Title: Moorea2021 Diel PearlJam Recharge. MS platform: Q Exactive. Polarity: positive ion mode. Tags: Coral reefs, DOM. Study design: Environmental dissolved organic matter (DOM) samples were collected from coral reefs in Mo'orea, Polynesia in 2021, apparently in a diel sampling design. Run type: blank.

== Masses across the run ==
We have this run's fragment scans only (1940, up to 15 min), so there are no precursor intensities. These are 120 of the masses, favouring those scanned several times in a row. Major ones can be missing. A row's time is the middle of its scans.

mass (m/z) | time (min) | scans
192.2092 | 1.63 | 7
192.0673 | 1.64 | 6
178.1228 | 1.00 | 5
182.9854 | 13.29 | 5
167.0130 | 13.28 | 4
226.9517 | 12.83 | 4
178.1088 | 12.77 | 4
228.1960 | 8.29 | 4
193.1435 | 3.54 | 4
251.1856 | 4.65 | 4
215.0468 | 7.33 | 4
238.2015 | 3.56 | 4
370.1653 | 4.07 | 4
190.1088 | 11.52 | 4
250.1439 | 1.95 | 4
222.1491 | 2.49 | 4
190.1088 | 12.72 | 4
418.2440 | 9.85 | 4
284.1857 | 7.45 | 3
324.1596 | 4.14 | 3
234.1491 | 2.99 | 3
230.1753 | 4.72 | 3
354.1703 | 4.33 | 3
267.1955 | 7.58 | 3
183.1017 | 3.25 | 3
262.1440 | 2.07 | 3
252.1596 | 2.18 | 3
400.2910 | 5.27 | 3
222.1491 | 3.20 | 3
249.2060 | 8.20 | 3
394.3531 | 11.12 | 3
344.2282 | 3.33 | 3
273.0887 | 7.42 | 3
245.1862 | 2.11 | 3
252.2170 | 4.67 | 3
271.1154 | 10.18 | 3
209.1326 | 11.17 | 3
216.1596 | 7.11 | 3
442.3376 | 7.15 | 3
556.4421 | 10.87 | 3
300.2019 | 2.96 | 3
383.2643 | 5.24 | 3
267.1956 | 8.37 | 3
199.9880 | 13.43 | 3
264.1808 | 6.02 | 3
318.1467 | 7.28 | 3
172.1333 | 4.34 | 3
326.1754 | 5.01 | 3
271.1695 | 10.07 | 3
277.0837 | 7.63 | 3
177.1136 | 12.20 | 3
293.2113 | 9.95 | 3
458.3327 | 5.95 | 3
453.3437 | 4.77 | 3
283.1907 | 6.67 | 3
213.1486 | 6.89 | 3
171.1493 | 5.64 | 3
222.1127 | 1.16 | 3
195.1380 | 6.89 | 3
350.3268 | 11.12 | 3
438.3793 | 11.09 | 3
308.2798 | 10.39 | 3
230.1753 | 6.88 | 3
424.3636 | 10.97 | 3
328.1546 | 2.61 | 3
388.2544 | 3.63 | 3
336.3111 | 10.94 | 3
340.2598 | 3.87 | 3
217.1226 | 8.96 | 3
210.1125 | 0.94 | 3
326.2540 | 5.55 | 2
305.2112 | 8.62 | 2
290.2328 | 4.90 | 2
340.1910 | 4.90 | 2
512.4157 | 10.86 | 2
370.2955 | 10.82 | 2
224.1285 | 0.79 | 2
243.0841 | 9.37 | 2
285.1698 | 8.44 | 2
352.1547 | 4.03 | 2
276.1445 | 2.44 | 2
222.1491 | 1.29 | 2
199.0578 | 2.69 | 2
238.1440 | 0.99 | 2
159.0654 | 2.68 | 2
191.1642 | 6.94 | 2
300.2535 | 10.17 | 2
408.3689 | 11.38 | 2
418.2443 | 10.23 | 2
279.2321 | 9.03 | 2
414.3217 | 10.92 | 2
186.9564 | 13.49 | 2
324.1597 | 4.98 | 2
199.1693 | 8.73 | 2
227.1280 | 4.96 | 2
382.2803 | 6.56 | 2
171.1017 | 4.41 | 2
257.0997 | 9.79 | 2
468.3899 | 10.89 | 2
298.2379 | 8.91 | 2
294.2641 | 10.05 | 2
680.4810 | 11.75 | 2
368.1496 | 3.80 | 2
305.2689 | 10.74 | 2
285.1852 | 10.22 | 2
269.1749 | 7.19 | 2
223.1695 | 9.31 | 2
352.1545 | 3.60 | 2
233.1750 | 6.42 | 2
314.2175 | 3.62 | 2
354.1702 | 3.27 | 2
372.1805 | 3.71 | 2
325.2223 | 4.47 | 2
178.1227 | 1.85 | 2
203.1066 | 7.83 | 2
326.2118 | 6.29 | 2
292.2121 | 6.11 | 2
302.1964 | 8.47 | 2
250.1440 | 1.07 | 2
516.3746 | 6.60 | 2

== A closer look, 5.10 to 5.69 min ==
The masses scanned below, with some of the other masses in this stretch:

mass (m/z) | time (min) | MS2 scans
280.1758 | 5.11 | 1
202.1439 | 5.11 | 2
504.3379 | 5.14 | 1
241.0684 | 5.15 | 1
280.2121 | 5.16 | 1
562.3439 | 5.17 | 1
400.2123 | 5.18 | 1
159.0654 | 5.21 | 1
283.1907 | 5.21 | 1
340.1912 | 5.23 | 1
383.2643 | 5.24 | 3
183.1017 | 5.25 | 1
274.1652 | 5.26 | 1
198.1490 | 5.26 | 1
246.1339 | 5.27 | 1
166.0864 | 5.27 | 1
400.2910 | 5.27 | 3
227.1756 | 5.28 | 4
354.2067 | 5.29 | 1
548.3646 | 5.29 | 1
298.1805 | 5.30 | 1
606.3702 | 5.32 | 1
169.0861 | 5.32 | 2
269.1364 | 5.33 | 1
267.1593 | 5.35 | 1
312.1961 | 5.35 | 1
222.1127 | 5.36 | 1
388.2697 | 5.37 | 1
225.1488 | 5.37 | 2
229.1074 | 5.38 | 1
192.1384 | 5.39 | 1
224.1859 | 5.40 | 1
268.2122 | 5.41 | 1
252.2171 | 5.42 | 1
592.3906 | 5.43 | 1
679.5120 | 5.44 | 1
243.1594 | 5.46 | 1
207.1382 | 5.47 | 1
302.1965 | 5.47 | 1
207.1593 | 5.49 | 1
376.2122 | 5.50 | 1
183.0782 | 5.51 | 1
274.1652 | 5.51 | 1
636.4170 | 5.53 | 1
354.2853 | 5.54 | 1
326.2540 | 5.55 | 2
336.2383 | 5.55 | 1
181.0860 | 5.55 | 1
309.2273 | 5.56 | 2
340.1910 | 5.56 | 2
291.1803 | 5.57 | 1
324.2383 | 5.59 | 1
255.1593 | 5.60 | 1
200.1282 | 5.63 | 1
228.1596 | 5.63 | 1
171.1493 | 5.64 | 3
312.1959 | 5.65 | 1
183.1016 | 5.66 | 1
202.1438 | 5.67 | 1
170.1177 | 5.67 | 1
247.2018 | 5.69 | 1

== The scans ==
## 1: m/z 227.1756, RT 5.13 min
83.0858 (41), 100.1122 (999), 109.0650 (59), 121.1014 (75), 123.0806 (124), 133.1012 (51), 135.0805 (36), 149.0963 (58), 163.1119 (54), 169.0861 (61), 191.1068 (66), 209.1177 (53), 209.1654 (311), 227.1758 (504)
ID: Ion formula C12H23N2O2+; adduct and structure open.
Fragment ions: 83.0858 C6H11+ | 100.1122 C6H14N+ | 109.0650 C7H9O+ | 121.1014 C9H13+ | 123.0806 C8H11O+ | 133.1012 C10H13+ | 149.0963 C10H13O+ | 163.1119 C11H15O+ | 209.1654 C12H21N2O+ (H2O lost) | 227.1758 precursor

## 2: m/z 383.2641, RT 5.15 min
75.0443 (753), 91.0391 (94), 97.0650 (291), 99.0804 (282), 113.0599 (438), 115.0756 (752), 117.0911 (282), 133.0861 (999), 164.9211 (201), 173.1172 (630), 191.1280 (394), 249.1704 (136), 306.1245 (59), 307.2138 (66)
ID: Ion formula C18H39O8+; adduct and structure open. Likely class: Organooxygen compounds.
Fragment ions: 75.0443 C3H7O2+ | 91.0391 C3H7O3+ | 97.0650 C6H9O+ | 99.0804 C6H11O+ | 113.0599 C6H9O2+ | 115.0756 C6H11O2+ | 117.0911 C6H13O2+ | 133.0861 C6H13O3+ | 173.1172 C9H17O3+ | 191.1280 C9H19O4+ | 249.1704 C12H25O5+

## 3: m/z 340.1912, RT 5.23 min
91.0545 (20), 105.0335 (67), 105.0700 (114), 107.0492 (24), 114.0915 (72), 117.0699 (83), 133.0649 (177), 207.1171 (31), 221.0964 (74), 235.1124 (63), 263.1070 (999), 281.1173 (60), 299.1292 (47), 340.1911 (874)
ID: Ion formula C21H26NO3+; adduct and structure open.
Fragment ions: 105.0335 C7H5O+ | 105.0700 C8H9+ | 114.0915 C6H12NO+ | 117.0699 C9H9+ | 133.0649 C9H9O+ | 221.0964 C16H13O+ | 235.1124 C17H15O+ | 263.1070 C18H15O2+ | 281.1173 C18H17O3+ (C3H9N lost) | 340.1911 precursor

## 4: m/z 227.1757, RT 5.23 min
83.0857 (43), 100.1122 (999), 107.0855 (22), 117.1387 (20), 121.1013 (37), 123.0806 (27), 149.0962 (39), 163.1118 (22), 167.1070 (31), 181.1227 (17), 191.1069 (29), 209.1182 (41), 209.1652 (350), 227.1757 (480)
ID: Ion formula C12H23N2O2+; adduct and structure open.
Fragment ions: 83.0857 C6H11+ | 100.1122 C6H14N+ | 209.1652 C12H21N2O+ (H2O lost) | 227.1757 precursor

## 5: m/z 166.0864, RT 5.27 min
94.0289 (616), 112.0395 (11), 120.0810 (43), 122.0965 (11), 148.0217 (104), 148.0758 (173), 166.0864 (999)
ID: Ion formula C9H12NO2+; adduct and structure open.
Fragment ions: 94.0289 C5H4NO+ (C4H8O lost) | 120.0810 C8H10N+ (CH2O2 lost) | 148.0758 C9H10NO+ (H2O lost) | 166.0864 precursor
Possible structures for C9H11NO2 [M+H]+ (probability): 3-propan-2-yl-3H-pyrrolo[1,2-c][1,3]oxazol-1-one, CC(C)C1OC(=O)c2cccn21 0.10 | not listed 0.90

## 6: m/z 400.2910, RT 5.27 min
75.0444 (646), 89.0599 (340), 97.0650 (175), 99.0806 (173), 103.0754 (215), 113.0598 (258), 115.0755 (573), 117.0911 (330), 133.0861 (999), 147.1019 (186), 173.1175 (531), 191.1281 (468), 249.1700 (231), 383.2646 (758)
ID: C18H42NO8+; most likely C18H38O8 as [M+NH4]+. No structure assigned.
Fragment ions: 75.0444 C3H7O2+ | 89.0599 C4H9O2+ | 97.0650 C6H9O+ | 99.0806 C6H11O+ | 103.0754 C5H11O2+ | 113.0598 C6H9O2+ | 115.0755 C6H11O2+ | 117.0911 C6H13O2+ | 133.0861 C6H13O3+ | 147.1019 C7H15O3+ | 173.1175 C9H17O3+ | 191.1281 C9H19O4+ | 383.2646 C18H39O8+ (NH3 lost)

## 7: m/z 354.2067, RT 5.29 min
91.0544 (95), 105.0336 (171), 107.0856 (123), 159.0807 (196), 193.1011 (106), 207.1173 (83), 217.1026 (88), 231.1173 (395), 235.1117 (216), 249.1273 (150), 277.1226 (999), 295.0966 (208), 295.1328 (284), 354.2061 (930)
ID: Tentative composition C22H28NO3+.
Fragment ions: 91.0544 C7H7+ | 105.0336 C7H5O+ | 107.0856 C8H11+ | 159.0807 C11H11O+ | 193.1011 C15H13+ | 207.1173 C16H15+ | 235.1117 C17H15O+ | 249.1273 C18H17O+ | 277.1226 C19H17O2+ | 295.1328 C19H19O3+ (C3H9N lost) | 354.2061 precursor

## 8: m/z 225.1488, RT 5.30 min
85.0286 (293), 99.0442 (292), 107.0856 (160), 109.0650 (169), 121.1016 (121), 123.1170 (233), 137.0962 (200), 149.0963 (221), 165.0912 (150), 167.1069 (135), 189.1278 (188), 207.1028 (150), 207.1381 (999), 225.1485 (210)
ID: Ion formula C13H21O3+; adduct and structure open.
Fragment ions: 85.0286 C4H5O2+ | 99.0442 C5H7O2+ | 107.0856 C8H11+ | 109.0650 C7H9O+ | 121.1016 C9H13+ | 123.1170 C9H15+ | 137.0962 C9H13O+ (C4H8O2 lost) | 149.0963 C10H13O+ (C3H8O2 lost) | 165.0912 C10H13O2+ (C3H8O lost) | 167.1069 C10H15O2+ (C3H6O lost) | 189.1278 C13H17O+ (2 H2O lost) | 207.1381 C13H19O2+ (H2O lost) | 225.1485 precursor

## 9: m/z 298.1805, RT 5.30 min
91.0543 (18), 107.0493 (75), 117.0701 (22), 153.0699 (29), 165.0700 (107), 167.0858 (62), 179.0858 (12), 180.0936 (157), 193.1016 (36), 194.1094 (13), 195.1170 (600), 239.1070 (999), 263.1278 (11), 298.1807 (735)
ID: Ion formula C19H24NO2+; adduct and structure open. Likely class: Benzene and substituted derivatives.
Fragment ions: 107.0493 C7H7O+ | 165.0700 C13H9+ | 167.0858 C13H11+ | 180.0936 C14H12+• | 195.1170 C15H15+ | 239.1070 C16H15O2+ (C3H9N lost) | 298.1807 precursor

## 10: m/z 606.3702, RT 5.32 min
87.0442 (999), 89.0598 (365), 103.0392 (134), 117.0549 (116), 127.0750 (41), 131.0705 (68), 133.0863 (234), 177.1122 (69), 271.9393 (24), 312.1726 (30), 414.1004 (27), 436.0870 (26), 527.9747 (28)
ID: C26H56NO14+; most likely C26H52O14 as [M+NH4]+. No structure assigned. Likely class: Carboxylic acids and derivatives.
Fragment ions: 87.0442 C4H7O2+ | 89.0598 C4H9O2+ | 103.0392 C4H7O3+ | 117.0549 C5H9O3+ | 127.0750 C7H11O2+ | 131.0705 C6H11O3+ | 133.0863 C6H13O3+ | 177.1122 C8H17O4+
Possible structures for C26H52O14 [M+NH4]+ (probability): CC(=O)OCCOCCOCCOCCOCCOCCOCCOCCOCCOCCOCCOCCO (in silico) 0.23 | not listed 0.77

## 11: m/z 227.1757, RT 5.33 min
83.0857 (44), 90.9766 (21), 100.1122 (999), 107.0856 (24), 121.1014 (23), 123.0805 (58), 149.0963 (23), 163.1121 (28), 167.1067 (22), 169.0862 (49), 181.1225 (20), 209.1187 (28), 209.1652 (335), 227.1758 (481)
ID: Ion formula C12H23N2O2+; adduct and structure open.
Fragment ions: 83.0857 C6H11+ | 100.1122 C6H14N+ | 123.0805 C8H11O+ | 209.1652 C12H21N2O+ (H2O lost) | 227.1758 precursor

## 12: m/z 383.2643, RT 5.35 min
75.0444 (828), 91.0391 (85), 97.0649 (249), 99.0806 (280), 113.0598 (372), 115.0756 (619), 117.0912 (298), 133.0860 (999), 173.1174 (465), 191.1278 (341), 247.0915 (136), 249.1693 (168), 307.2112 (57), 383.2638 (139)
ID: Elutes with scan 6, and the two masses fit one molecule, C18H38O8, as [M+NH4]+ there and [M+H]+ here. The ion is then C18H39O8+.
Fragment ions: 75.0444 C3H7O2+ | 91.0391 C3H7O3+ | 97.0649 C6H9O+ | 99.0806 C6H11O+ | 113.0598 C6H9O2+ | 115.0756 C6H11O2+ | 117.0912 C6H13O2+ | 133.0860 C6H13O3+ | 173.1174 C9H17O3+ | 191.1278 C9H19O4+ | 249.1693 C12H25O5+ | 307.2112 C15H31O6+ (C3H8O2 lost) | 383.2638 precursor

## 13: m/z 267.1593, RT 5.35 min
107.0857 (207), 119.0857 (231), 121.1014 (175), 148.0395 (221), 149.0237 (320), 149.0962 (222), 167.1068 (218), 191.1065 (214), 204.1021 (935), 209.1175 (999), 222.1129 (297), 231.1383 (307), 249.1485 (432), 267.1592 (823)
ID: C15H23O4+; most likely C15H22O4 as [M+H]+. No structure assigned.
Fragment ions: 107.0857 C8H11+ | 119.0857 C9H11+ | 121.1014 C9H13+ | 149.0962 C10H13O+ | 167.1068 C10H15O2+ | 191.1065 C12H15O2+ (C3H8O2 lost) | 209.1175 C12H17O3+ (C3H6O lost) | 231.1383 C15H19O2+ (2 H2O lost) | 249.1485 C15H21O3+ (H2O lost) | 267.1592 precursor

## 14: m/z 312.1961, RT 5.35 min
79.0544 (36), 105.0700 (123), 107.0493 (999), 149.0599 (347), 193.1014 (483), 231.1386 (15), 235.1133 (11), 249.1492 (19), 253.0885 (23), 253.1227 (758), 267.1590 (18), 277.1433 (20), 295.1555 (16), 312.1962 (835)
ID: Ion formula C20H26NO2+; adduct and structure open.
Fragment ions: 105.0700 C8H9+ | 107.0493 C7H7O+ | 149.0599 C9H9O2+ | 193.1014 C15H13+ | 253.1227 C17H17O2+ (C3H9N lost) | 312.1962 precursor

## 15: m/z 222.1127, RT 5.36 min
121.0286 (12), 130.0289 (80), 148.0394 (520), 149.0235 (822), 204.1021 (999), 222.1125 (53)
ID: Ion formula C12H16NO3+; adduct and structure open. Likely class: Benzene and substituted derivatives.
Fragment ions: 148.0394 C8H6NO2+ (C4H10O lost) | 149.0235 C8H5O3+ (C4H11N lost) | 204.1021 C12H14NO2+ (H2O lost) | 222.1125 precursor

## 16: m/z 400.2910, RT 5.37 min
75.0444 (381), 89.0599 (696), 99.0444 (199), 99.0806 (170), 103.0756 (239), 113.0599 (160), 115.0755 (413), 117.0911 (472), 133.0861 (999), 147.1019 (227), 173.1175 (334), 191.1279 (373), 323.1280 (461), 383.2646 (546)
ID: C18H42NO8+; most likely C18H38O8 as [M+NH4]+. No structure assigned.
Fragment ions: 75.0444 C3H7O2+ | 89.0599 C4H9O2+ | 99.0444 C5H7O2+ | 99.0806 C6H11O+ | 103.0756 C5H11O2+ | 113.0599 C6H9O2+ | 115.0755 C6H11O2+ | 117.0911 C6H13O2+ | 133.0861 C6H13O3+ | 147.1019 C7H15O3+ | 173.1175 C9H17O3+ | 191.1279 C9H19O4+ | 383.2646 C18H39O8+ (NH3 lost)

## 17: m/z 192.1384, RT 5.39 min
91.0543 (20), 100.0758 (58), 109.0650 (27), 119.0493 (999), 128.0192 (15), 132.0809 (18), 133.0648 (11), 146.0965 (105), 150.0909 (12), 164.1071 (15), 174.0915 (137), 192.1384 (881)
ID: Best structure, with high confidence: DEET, CCN(CC)C(=O)c1cccc(C)c1 (C12H17NO, [M+H]+). Likely class: Benzene and substituted derivatives.
Fragment ions: 100.0758 C5H10NO+ (C7H8 lost) | 119.0493 C8H7O+ (C4H11N lost) | 146.0965 C10H12N+ (C2H6O lost) | 192.1384 precursor
Possible structures for C12H17NO [M+H]+ (probability): DEET, CCN(CC)C(=O)c1cccc(C)c1 0.93 | not listed 0.07

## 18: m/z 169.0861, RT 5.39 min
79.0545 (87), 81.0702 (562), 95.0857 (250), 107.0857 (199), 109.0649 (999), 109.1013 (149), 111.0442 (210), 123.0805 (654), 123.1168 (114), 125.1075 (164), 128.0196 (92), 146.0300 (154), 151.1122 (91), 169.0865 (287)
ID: Ion formula C9H13O3+; adduct and structure open.
Fragment ions: 79.0545 C6H7+ (C3H6O3 lost) | 81.0702 C6H9+ (C3H4O3 lost) | 95.0857 C7H11+ (C2H2O3 lost) | 107.0857 C8H11+ (CH2O3 lost) | 109.0649 C7H9O+ (C2H4O2 lost) | 111.0442 C6H7O2+ (C3H6O lost) | 123.0805 C8H11O+ (CH2O2 lost) | 169.0865 precursor

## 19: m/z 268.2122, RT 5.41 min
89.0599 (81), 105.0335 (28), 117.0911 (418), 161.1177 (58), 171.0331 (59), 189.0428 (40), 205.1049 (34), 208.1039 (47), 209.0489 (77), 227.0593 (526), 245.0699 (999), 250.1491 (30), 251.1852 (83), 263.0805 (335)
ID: No confident formula. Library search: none.

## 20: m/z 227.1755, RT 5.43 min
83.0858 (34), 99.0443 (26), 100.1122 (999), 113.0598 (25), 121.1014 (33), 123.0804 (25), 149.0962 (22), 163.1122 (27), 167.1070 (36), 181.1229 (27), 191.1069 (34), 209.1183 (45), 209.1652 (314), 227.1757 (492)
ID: Ion formula C12H23N2O2+; adduct and structure open.
Fragment ions: 100.1122 C6H14N+ | 209.1652 C12H21N2O+ (H2O lost) | 227.1757 precursor

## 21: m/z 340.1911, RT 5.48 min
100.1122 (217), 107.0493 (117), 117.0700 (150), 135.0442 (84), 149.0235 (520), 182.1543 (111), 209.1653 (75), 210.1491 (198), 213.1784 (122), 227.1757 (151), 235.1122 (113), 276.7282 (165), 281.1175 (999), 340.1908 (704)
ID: Tentative composition C21H26NO3+.
Fragment ions: 100.1122 C6H14N+ | 107.0493 C7H7O+ | 117.0700 C9H9+ | 135.0442 C8H7O2+ | 149.0235 C8H5O3+ | 182.1543 C11H20NO+ | 210.1491 C12H20NO2+ | 235.1122 C17H15O+ | 281.1175 C18H17O3+ (C3H9N lost) | 340.1908 precursor

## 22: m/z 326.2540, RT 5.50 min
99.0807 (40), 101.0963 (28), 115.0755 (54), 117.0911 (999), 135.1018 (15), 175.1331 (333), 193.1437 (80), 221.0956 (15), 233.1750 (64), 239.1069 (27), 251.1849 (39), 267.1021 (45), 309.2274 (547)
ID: [M+NH4]+ of C15H32O6; a weak lead is PPG (5), CC(O)COC(C)COC(C)COC(C)COC(C)CO or something close to it. Likely class: Organooxygen compounds.
Fragment ions: 115.0755 C6H11O2+ | 117.0911 C6H13O2+ | 175.1331 C9H19O3+ | 193.1437 C9H21O4+ | 233.1750 C12H25O4+ | 309.2274 C15H33O6+ (NH3 lost)
Possible structures for C15H32O6 [M+NH4]+ (probability): PPG (5), CC(O)COC(C)COC(C)COC(C)COC(C)CO 0.33 | OCCCOCCCOCCCOCCCOCCCO 0.22 | CC(O)COCC(C)OCC(C)OCC(C)OCC(C)O (in silico) 0.06 | CC(O)COC(C)COCC(C)OCC(C)OCC(C)O 0.04 | CC(O)COCC(C)OC(C)COCC(C)OC(C)CO 0.03 | not listed 0.32

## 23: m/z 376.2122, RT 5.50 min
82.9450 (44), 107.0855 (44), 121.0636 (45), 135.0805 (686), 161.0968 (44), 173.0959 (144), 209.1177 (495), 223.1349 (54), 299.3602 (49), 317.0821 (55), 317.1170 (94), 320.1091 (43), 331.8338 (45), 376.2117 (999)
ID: Ion formula C21H30NO5+; adduct and structure open. Likely class: Benzene and substituted derivatives.
Fragment ions: 107.0855 C8H11+ | 135.0805 C9H11O+ | 161.0968 C11H13O+ | 173.0959 C12H13O+ | 209.1177 C12H17O3+ | 376.2117 precursor

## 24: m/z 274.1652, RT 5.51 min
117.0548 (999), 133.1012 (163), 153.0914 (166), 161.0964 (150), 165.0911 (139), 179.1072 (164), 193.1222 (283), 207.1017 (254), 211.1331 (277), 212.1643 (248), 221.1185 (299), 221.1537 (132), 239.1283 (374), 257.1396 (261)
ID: Ion formula C13H24NO5+; adduct and structure open.
Fragment ions: 117.0548 C5H9O3+ | 133.1012 C10H13+ | 153.0914 C9H13O2+ | 161.0964 C11H13O+ | 165.0911 C10H13O2+ | 179.1072 C11H15O2+ | 193.1222 C12H17O2+ | 207.1017 C12H15O3+ | 211.1331 C12H19O3+ (CH5NO2 lost) | 212.1643 C12H22NO2+ (CH2O3 lost) | 239.1283 C13H19O4+ (H2O + NH3 lost)

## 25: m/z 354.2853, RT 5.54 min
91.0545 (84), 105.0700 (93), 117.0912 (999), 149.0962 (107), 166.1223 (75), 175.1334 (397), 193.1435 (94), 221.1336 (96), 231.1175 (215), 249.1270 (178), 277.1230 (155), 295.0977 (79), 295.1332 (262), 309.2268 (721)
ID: C17H40NO6+; most likely C17H36O6 as [M+NH4]+. No structure assigned. Likely class: Organooxygen compounds.
Fragment ions: 91.0545 C7H7+ | 105.0700 C8H9+ | 117.0912 C6H13O2+ | 149.0962 C10H13O+ | 166.1223 C10H16NO+ | 175.1334 C9H19O3+ | 193.1435 C9H21O4+ | 309.2268 C15H33O6+ (C2H7N lost)
Possible structures for C17H36O6 [M+NH4]+ (probability): CCOCC(C)OCC(C)OCC(C)OCC(C)OCC(C)O 0.43 | CCOC(C)COC(C)COC(C)COC(C)COC(C)CO 0.11 | CCOCCCOCCCOCCCOCCCOCCCO (in silico) 0.03 | not listed 0.43

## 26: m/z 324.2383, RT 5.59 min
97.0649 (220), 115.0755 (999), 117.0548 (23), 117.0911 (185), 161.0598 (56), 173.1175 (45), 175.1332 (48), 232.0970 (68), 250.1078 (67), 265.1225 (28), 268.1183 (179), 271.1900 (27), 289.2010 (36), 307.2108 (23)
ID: C15H34NO6+; most likely C15H30O6 as [M+NH4]+. No structure assigned.
Fragment ions: 97.0649 C6H9O+ | 115.0755 C6H11O2+ | 117.0911 C6H13O2+ | 173.1175 C9H17O3+ | 175.1332 C9H19O3+

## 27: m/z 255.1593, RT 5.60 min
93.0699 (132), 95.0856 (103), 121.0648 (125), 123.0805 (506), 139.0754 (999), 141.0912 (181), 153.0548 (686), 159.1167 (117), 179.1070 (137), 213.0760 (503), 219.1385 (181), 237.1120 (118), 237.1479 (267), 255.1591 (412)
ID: Ion formula C14H23O4+; adduct and structure open.
Fragment ions: 93.0699 C7H9+ | 95.0856 C7H11+ | 121.0648 C8H9O+ | 123.0805 C8H11O+ | 139.0754 C8H11O2+ | 141.0912 C8H13O2+ | 153.0548 C8H9O3+ | 159.1167 C12H15+ | 179.1070 C11H15O2+ (C3H8O2 lost) | 219.1385 C14H19O2+ (2 H2O lost) | 237.1479 C14H21O3+ (H2O lost) | 255.1591 precursor

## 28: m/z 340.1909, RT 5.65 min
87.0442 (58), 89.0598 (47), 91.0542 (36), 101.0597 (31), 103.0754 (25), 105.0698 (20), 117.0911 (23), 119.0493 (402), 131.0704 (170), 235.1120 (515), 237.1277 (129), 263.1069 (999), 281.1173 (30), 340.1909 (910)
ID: Ion formula C21H26NO3+; adduct and structure open.
Fragment ions: 87.0442 C4H7O2+ | 119.0493 C8H7O+ | 131.0704 C6H11O3+ | 235.1120 C17H15O+ | 237.1277 C17H17O+ | 263.1069 C18H15O2+ | 340.1909 precursor

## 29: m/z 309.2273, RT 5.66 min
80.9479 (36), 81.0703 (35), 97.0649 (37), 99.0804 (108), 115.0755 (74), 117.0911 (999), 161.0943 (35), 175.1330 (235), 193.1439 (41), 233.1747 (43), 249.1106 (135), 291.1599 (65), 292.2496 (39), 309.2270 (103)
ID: Elutes with scan 22, and together they fit one molecule, C15H32O6, as [M+NH4]+ there and [M+H]+ here. That would make the ion C15H33O6+.
Fragment ions: 99.0804 C6H11O+ | 115.0755 C6H11O2+ | 117.0911 C6H13O2+ | 175.1330 C9H19O3+ | 193.1439 C9H21O4+ | 233.1747 C12H25O4+ (C3H8O2 lost) | 309.2270 precursor
Possible structures for C15H32O6 [M+H]+ (probability): PPG (5), CC(O)COC(C)COC(C)COC(C)COC(C)CO 0.20 | OCCCOCCCOCCCOCCCOCCCO 0.10 | CC(O)COCC(C)OC(C)COCC(C)OC(C)CO 0.08 | CC(O)COC(C)COCC(C)OCC(C)OCC(C)O 0.05 | CC(O)COCC(C)OCC(C)OCC(C)OCC(C)O (in silico) 0.03 | not listed 0.54

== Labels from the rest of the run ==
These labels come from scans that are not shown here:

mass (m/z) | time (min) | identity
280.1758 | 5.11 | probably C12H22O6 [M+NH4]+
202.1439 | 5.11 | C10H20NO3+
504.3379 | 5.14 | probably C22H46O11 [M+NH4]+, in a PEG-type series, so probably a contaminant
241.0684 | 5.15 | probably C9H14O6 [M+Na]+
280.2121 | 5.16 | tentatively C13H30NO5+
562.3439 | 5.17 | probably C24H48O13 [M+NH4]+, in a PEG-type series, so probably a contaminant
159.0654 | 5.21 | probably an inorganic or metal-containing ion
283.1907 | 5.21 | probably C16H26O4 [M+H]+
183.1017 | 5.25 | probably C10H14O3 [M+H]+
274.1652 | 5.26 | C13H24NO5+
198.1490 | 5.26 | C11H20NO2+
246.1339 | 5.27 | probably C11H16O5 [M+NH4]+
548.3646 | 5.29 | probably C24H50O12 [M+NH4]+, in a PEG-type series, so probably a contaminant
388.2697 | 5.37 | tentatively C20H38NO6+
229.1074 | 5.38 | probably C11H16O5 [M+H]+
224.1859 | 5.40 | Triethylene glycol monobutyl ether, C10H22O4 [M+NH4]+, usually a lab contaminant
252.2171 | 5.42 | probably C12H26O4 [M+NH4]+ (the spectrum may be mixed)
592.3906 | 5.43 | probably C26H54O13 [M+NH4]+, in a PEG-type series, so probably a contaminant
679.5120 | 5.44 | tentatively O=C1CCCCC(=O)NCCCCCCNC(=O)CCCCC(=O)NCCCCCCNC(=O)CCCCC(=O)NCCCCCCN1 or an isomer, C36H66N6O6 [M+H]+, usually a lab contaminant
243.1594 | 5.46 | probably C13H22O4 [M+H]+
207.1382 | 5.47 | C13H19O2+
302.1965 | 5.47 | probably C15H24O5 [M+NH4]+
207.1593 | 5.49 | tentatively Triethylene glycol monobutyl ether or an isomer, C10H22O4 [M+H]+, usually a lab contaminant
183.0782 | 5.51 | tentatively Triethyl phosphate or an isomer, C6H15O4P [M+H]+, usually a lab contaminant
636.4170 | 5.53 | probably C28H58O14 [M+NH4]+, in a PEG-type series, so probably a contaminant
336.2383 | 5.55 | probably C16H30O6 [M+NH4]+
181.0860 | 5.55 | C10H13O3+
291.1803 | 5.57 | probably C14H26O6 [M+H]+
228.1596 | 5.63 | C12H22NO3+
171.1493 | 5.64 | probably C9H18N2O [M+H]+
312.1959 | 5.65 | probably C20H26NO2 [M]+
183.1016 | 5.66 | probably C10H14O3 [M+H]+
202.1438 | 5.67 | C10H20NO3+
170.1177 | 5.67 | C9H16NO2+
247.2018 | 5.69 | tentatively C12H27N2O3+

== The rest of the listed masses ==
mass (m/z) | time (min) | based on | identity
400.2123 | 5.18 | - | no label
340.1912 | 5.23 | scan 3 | C21H26NO3+
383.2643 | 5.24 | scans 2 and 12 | probably C18H38O8 [M+H]+
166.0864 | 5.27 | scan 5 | C9H12NO2+
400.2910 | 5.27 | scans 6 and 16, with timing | probably [M+NH4]+ of the molecule that gives 383.2643 (C18H38O8)
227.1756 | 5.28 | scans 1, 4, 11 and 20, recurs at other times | C12H23N2O2+ (perhaps background, or a peak's tail)
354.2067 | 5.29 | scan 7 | tentatively C22H28NO3+
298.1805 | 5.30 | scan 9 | C19H24NO2+
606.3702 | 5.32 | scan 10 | probably C26H52O14 [M+NH4]+, in a PEG-type series, so probably a contaminant
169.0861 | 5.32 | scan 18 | C9H13O3+
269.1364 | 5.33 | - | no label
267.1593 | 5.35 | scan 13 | probably C15H22O4 [M+H]+
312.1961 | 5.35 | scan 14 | C20H26NO2+
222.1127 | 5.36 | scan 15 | C12H16NO3+
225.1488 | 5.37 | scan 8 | C13H21O3+
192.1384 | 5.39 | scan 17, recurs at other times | DEET, C12H17NO [M+H]+ (perhaps background, or a peak's tail)
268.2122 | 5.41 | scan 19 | no label
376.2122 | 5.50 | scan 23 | C21H30NO5+
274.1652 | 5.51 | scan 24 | C13H24NO5+
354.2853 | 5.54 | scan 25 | probably C17H36O6 [M+NH4]+
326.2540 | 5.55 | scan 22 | tentatively PPG (5) or an isomer, C15H32O6 [M+NH4]+, usually a lab contaminant
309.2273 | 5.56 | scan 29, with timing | probably [M+H]+ of the molecule that gives 326.2540 (tentatively PPG (5) or an isomer), usually a lab contaminant
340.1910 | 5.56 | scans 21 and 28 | tentatively C21H26NO3+
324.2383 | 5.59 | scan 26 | probably C15H30O6 [M+NH4]+
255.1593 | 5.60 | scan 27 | C14H23O4+
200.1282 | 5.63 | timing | probably [M+NH4]+ of the molecule that gives 183.1016 (C10H14O3)

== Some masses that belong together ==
- At 5.24 min, 2 masses probably come from one molecule, C18H38O8: 383.2643 [M+H]+ and 400.2910 [M+NH4]+.
- At 5.55 min, 2 masses probably come from one molecule, tentatively PPG (5) or an isomer (C15H32O6), usually a lab contaminant: 326.2540 [M+NH4]+ and 309.2273 [M+H]+.
- At 5.66 min, 2 masses probably come from one molecule, C10H14O3: 183.1016 [M+H]+ and 200.1282 [M+NH4]+.